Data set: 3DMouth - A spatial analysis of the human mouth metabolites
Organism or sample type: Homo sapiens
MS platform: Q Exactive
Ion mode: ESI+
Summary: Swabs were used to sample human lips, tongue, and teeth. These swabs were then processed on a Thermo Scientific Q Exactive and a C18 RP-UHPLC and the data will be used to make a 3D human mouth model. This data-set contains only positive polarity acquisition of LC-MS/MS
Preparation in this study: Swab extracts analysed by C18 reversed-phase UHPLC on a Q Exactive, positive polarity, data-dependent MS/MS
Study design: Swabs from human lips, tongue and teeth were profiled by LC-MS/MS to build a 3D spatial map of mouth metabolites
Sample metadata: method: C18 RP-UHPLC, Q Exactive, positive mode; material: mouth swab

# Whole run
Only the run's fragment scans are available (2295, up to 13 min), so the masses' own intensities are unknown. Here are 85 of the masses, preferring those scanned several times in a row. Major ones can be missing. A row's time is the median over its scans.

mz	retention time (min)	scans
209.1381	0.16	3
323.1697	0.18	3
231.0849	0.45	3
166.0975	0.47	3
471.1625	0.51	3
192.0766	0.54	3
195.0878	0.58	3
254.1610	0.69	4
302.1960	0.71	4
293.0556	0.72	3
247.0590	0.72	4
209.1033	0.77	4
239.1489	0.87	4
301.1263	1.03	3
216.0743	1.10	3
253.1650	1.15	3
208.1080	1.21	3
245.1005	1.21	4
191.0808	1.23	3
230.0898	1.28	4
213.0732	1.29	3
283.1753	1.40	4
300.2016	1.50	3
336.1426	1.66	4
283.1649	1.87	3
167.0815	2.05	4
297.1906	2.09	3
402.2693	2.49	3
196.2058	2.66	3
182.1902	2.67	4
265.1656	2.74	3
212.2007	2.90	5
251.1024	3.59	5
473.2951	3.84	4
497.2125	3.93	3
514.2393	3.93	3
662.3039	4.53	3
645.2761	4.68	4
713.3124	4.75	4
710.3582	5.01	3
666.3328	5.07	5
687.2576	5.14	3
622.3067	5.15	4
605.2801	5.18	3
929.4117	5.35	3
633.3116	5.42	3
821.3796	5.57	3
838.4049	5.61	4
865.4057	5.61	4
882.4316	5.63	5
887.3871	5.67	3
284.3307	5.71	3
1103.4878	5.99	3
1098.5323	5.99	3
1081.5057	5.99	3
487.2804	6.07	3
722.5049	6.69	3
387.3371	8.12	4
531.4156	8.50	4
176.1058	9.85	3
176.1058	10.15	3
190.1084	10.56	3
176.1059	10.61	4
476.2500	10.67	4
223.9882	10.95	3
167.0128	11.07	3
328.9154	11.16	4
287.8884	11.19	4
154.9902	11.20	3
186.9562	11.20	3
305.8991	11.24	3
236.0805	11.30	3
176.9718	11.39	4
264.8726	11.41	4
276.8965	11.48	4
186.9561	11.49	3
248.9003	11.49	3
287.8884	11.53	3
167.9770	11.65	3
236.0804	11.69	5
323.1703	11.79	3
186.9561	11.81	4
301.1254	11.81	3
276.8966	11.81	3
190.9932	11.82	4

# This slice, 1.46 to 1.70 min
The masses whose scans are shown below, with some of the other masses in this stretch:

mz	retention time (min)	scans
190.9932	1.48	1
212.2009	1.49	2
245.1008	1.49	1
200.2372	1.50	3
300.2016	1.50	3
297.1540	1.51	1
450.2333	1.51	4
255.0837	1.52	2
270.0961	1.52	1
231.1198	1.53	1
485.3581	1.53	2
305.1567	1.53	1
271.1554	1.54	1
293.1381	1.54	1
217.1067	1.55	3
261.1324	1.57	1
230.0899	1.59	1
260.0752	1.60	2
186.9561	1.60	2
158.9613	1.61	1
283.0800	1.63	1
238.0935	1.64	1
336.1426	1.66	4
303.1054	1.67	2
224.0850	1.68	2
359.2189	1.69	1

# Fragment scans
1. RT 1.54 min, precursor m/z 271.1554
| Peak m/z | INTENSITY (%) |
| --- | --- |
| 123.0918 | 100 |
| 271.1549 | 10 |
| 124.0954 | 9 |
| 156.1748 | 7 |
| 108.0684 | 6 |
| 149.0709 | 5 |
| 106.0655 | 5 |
Tentative composition C15H19N4O+.
Annotated peaks:
271.1549 = C15H19N4O+ (precursor)
149.0709 = C8H9N2O+
123.0918 = C7H11N2+
106.0655 = C7H8N+
Chance of each structure for C15H18N4O [M+H]+:
0.45 1,3-bis(5-amino-2-methylphenyl)urea, Cc1ccc(N)cc1NC(=O)Nc1cc(N)ccc1C
0.05 1,3-bis(3-amino-4-methylphenyl)urea, Cc1ccc(NC(=O)Nc2ccc(C)c(N)c2)cc1N
0.03 1,3-bis(3-amino-2-methylphenyl)urea, Cc1c(N)cccc1NC(=O)Nc1cccc(N)c1C
0.47 something else

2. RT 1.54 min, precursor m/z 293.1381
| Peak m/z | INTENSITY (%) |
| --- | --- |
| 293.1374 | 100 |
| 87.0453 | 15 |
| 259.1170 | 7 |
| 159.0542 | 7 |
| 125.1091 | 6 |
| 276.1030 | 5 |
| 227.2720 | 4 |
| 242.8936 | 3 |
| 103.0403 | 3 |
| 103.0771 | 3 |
Tentative composition C15H18N4NaO+. This ion alone may not settle the call.

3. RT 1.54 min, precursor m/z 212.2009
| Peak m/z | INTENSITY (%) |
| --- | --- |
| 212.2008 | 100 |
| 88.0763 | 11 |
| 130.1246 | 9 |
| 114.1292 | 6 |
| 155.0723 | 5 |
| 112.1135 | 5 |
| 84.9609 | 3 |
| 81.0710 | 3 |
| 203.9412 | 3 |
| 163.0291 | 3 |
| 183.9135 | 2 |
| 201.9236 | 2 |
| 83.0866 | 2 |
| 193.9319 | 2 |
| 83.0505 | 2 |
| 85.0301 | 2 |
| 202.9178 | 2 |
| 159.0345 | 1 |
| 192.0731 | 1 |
C13H26NO+; most likely C13H25NO as [M+H]+. No structure assigned.
Annotated peaks:
212.2008 = C13H26NO+ (precursor)
130.1246 = C7H16NO+ loss of C6H10
114.1292 = C7H16N+ loss of C6H10O
112.1135 = C7H14N+
88.0763 = C4H10NO+
83.0866 = C6H11+
83.0505 = C5H7O+
81.0710 = C6H9+
Chance of each structure for C13H25NO [M+H]+:
0.11 N-cyclohexyl-N,4-dimethylpentanamide, CC(C)CCC(=O)N(C)C1CCCCC1
0.89 something else

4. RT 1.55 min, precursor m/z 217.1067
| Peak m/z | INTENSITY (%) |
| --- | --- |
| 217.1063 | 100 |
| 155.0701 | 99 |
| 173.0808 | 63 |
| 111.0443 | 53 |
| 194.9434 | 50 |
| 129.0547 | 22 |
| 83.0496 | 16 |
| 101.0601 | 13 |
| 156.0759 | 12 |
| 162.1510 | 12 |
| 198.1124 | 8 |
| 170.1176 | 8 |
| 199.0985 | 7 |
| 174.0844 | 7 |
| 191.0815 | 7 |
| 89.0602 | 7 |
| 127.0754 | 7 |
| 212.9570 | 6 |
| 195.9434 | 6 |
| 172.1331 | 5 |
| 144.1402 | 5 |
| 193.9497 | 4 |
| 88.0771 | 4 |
Tentatively Lactone G (AA-DEG), O=C1CCCCC(=O)OCCOCCO1 or a related isomer (C10H16O5, [M+H]+).
Annotated peaks:
217.1063 = C10H17O5+ (precursor)
199.0985 = C10H15O4+ loss of H2O
173.0808 = C8H13O4+ loss of C2H4O
129.0547 = C6H9O3+ loss of C4H8O2
127.0754 = C7H11O2+ loss of C3H6O3
111.0443 = C6H7O2+
101.0601 = C5H9O2+
89.0602 = C4H9O2+
83.0496 = C5H7O+
Chance of each structure for C10H16O5 [M+H]+:
0.44 Lactone G (AA-DEG), O=C1CCCCC(=O)OCCOCCO1
0.56 something else

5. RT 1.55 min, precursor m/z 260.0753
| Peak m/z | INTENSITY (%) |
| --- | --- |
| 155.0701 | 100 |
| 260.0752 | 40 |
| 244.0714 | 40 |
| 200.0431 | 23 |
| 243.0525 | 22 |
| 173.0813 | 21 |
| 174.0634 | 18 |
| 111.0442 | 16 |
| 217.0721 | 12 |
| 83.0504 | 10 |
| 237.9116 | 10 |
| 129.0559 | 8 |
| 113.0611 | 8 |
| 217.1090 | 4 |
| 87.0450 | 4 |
Tentative composition C9H11N5NaO3+. This scan alone may not settle the call.
Annotated peaks:
260.0752 = C9H11N5NaO3+ (precursor)
217.0721 = C8H10N4NaO2+ loss of HNCO
200.0431 = C8H7N3NaO2+ loss of CH4N2O
129.0559 = C6H9O3+
113.0611 = C6H9O2+
111.0442 = C6H7O2+
87.0450 = C4H7O2+
83.0504 = C5H7O+

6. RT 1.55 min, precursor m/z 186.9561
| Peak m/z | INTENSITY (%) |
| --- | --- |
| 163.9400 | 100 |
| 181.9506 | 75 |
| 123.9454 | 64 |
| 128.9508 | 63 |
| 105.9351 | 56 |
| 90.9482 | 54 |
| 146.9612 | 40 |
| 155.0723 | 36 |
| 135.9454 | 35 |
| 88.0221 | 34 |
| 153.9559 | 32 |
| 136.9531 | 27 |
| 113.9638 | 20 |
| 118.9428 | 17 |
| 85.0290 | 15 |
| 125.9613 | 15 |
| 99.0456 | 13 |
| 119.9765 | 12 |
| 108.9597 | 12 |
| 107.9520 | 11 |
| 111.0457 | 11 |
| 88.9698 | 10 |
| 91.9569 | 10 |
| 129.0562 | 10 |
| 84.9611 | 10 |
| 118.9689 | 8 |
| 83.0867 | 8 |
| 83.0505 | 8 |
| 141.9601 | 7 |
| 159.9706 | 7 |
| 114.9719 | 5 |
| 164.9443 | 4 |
Likely inorganic or metal-containing ion.

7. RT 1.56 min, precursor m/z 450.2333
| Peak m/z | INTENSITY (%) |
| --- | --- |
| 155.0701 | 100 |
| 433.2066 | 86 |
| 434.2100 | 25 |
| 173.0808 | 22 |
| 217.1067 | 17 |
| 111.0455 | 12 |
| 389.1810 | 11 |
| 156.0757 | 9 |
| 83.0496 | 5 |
Likely 1,4,7,14,17,20-hexaoxacyclohexacosane-8,13,21,26-tetrone, O=C1CCCCC(=O)OCCOCCOC(=O)CCCCC(=O)OCCOCCO1 (C20H32O10, [M+NH4]+).
Annotated peaks:
433.2066 = C20H33O10+ loss of NH3
389.1810 = C18H29O9+ loss of C2H7NO
217.1067 = C10H17O5+
173.0808 = C8H13O4+
111.0455 = C6H7O2+
83.0496 = C5H7O+
Chance of each structure for C20H32O10 [M+NH4]+:
0.74 1,4,7,14,17,20-hexaoxacyclohexacosane-8,13,21,26-tetrone, O=C1CCCCC(=O)OCCOCCOC(=O)CCCCC(=O)OCCOCCO1
0.26 something else

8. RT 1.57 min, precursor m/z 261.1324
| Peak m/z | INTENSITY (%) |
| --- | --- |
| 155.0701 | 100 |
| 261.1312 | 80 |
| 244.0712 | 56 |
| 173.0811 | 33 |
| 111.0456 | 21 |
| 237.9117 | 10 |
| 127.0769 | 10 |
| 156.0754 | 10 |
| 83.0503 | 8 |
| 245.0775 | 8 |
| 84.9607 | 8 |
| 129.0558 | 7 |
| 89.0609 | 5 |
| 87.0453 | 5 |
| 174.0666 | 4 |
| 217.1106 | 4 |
Tentative composition C12H21O6+.
Annotated peaks:
261.1312 = C12H21O6+ (precursor)
173.0811 = C8H13O4+ loss of C4H8O2
129.0558 = C6H9O3+
127.0769 = C7H11O2+
111.0456 = C6H7O2+
89.0609 = C4H9O2+
87.0453 = C4H7O2+
83.0503 = C5H7O+
Chance of each structure for C12H20O6 [M+H]+:
0.48 1,4,7,10-tetraoxacyclohexadecane-11,16-dione, O=C1CCCCC(=O)OCCOCCOCCO1
0.52 something else

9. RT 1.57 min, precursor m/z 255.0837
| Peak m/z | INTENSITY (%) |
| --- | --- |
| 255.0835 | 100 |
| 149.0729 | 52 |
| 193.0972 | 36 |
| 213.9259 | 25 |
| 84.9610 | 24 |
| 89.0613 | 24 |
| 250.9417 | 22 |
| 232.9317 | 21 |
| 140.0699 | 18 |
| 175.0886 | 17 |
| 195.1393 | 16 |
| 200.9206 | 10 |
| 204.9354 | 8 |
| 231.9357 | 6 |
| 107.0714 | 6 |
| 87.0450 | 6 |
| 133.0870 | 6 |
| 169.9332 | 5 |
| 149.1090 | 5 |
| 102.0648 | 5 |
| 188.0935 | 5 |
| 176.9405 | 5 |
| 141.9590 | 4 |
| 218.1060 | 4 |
Tentative composition C10H16NaO6+. This ion alone may not settle the call. Some main peaks are unassigned, so the spectrum may be mixed.

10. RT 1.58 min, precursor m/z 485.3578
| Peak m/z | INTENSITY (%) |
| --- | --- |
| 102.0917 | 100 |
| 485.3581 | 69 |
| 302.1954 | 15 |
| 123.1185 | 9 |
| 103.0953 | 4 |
Likely CC1(C)CC(OC(=O)CCC(=O)OC2CC(C)(C)N(CCO)C(C)(C)C2)CC(C)(C)N1CCO (C26H48N2O6, [M+H]+). Likely class: Piperidines.
Annotated peaks:
485.3581 = C26H49N2O6+ (precursor)
302.1954 = C15H28NO5+ from *OC(=O)CCC(=O)OC1CC(C)(C)N(CCO)C(C)(C)C1
123.1185 = C9H15+
102.0917 = C5H12NO+
Chance of each structure for C26H48N2O6 [M+H]+:
0.72 CC1(C)CC(OC(=O)CCC(=O)OC2CC(C)(C)N(CCO)C(C)(C)C2)CC(C)(C)N1CCO
0.04 CCON1C(C)(C)CC(OC(=O)CCC(=O)OC2CC(C)(C)N(OCC)C(C)(C)C2)CC1(C)C
0.24 something else

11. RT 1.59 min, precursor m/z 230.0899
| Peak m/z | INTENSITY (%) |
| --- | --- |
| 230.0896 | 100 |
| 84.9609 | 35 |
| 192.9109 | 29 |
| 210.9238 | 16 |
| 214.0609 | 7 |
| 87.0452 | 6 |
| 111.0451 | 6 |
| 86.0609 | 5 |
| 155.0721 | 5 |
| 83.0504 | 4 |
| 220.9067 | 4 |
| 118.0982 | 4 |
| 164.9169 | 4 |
Tentative composition C10H13N3NaO2+. This ion alone may not settle the call.

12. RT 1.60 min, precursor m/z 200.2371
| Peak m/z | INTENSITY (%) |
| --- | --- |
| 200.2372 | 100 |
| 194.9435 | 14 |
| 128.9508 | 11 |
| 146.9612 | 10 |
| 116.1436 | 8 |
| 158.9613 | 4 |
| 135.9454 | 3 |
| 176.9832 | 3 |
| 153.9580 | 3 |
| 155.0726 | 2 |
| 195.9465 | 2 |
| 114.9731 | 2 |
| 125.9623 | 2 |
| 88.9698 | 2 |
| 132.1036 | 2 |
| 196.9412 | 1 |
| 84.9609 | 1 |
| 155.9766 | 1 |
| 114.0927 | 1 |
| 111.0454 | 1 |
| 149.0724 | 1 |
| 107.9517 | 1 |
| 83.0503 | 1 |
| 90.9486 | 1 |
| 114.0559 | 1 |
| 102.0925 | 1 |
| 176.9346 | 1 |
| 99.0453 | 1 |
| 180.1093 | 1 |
Tentative composition C13H30N+. This scan alone may not settle the call.

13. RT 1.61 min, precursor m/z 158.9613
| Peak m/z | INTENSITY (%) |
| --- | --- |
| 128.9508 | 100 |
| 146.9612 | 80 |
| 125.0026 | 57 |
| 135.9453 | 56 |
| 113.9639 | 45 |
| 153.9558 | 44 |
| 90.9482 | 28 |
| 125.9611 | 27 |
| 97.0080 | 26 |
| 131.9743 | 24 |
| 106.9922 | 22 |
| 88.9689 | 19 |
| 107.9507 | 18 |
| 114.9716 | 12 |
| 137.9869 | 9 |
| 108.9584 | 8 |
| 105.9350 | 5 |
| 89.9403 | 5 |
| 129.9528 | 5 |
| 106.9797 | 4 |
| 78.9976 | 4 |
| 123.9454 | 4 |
Likely salt cluster ion.

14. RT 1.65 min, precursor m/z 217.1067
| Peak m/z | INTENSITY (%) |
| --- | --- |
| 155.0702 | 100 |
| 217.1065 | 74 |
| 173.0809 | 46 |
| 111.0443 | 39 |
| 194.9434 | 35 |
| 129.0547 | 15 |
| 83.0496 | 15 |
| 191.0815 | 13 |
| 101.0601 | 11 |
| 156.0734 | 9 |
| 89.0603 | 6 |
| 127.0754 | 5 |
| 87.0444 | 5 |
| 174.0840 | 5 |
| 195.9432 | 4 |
Tentative composition C10H17O5+.
Annotated peaks:
217.1065 = C10H17O5+ (precursor)
173.0809 = C8H13O4+ loss of C2H4O
129.0547 = C6H9O3+ loss of C4H8O2
127.0754 = C7H11O2+ loss of C3H6O3
111.0443 = C6H7O2+
101.0601 = C5H9O2+
89.0603 = C4H9O2+
87.0444 = C4H7O2+
83.0496 = C5H7O+

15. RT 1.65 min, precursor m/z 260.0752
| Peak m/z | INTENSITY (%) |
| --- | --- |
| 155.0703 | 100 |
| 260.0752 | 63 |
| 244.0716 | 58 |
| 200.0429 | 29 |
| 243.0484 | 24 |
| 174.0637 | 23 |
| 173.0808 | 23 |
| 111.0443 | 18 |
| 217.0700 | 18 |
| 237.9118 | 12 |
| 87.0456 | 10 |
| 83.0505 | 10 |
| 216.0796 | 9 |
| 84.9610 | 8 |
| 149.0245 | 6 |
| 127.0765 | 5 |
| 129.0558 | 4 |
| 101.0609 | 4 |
Tentative composition C9H11N5NaO3+. This scan alone may not settle the call.
Annotated peaks:
260.0752 = C9H11N5NaO3+ (precursor)
243.0484 = C9H8N4NaO3+ loss of NH3
217.0700 = C8H10N4NaO2+ loss of HNCO
200.0429 = C8H7N3NaO2+ loss of CH4N2O
173.0808 = C7H10N4Na+ loss of C2HNO3
129.0558 = C6H9O3+
111.0443 = C6H7O2+
101.0609 = C5H9O2+
87.0456 = C4H7O2+
83.0505 = C5H7O+

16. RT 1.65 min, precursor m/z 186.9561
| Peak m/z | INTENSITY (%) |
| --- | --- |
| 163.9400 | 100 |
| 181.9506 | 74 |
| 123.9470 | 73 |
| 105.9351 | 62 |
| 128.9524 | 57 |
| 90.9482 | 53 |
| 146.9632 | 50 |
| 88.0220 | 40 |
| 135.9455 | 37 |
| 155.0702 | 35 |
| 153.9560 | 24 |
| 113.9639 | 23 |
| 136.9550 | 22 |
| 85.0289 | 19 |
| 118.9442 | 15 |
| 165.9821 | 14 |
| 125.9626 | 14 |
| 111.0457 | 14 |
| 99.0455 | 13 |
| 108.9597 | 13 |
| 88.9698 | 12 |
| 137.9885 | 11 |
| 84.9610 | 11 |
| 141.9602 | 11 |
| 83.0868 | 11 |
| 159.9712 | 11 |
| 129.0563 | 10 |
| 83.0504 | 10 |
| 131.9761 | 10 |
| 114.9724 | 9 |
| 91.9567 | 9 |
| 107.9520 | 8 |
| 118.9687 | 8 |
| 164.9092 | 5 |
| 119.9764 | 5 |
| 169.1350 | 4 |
Likely inorganic or metal-containing ion.

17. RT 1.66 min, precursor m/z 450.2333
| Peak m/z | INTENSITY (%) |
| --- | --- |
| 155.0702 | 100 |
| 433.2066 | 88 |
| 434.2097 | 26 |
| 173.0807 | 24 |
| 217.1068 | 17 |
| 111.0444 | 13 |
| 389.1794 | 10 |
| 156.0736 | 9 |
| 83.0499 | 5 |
Likely 1,4,7,14,17,20-hexaoxacyclohexacosane-8,13,21,26-tetrone, O=C1CCCCC(=O)OCCOCCOC(=O)CCCCC(=O)OCCOCCO1 (C20H32O10, [M+NH4]+).
Annotated peaks:
433.2066 = C20H33O10+ loss of NH3
389.1794 = C18H29O9+ loss of C2H7NO
217.1068 = C10H17O5+
173.0807 = C8H13O4+
111.0444 = C6H7O2+
83.0499 = C5H7O+
Chance of each structure for C20H32O10 [M+NH4]+:
0.74 1,4,7,14,17,20-hexaoxacyclohexacosane-8,13,21,26-tetrone, O=C1CCCCC(=O)OCCOCCOC(=O)CCCCC(=O)OCCOCCO1
0.26 something else

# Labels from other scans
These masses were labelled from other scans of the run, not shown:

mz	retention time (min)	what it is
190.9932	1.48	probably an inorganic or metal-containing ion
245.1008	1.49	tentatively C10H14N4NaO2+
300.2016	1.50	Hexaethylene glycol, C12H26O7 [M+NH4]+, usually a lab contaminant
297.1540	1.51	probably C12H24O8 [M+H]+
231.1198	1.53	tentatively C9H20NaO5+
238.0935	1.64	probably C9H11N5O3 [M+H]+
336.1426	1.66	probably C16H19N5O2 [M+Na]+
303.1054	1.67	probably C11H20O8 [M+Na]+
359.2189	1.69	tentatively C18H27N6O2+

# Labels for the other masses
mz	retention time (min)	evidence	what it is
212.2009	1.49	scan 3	probably C13H25NO [M+H]+
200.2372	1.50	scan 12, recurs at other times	tentatively C13H30N+ (perhaps background, or a peak's tail)
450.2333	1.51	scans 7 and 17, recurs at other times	likely 1,4,7,14,17,20-hexaoxacyclohexacosane-8,13,21,26-tetrone, C20H32O10 [M+NH4]+, usually a lab contaminant (perhaps background, or a peak's tail)
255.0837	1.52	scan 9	tentatively C10H16NaO6+ (the spectrum may be mixed)
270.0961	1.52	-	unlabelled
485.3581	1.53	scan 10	likely CC1(C)CC(OC(=O)CCC(=O)OC2CC(C)(C)N(CCO)C(C)(C)C2)CC(C)(C)N1CCO, C26H48N2O6 [M+H]+, usually a lab contaminant
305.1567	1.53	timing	probably [M+Na]+ of the molecule that gives 300.2016 (Hexaethylene glycol), usually a lab contaminant
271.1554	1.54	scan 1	tentatively C15H19N4O+
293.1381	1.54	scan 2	tentatively C15H18N4NaO+
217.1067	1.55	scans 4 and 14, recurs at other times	tentatively Lactone G (AA-DEG) or an isomer, C10H16O5 [M+H]+, usually a lab contaminant (perhaps background, or a peak's tail)
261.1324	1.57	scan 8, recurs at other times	tentatively C12H21O6+ (perhaps background, or a peak's tail)
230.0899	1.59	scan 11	tentatively C10H13N3NaO2+
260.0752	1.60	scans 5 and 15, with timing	probably [M+Na]+ of the molecule that gives 238.0935 (C9H11N5O3)
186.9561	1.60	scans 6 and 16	probably an inorganic or metal-containing ion
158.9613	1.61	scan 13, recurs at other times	probably a salt cluster ion (perhaps background, or a peak's tail)
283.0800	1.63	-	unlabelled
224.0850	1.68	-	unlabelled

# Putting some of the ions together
- At 1.50 min, 2 masses probably come from one molecule, Hexaethylene glycol (C12H26O7), usually a lab contaminant: 300.2016 [M+NH4]+ and 305.1567 [M+Na]+.
- At 1.64 min, 2 masses probably come from one molecule, C9H11N5O3: 238.0935 [M+H]+ and 260.0752 [M+Na]+.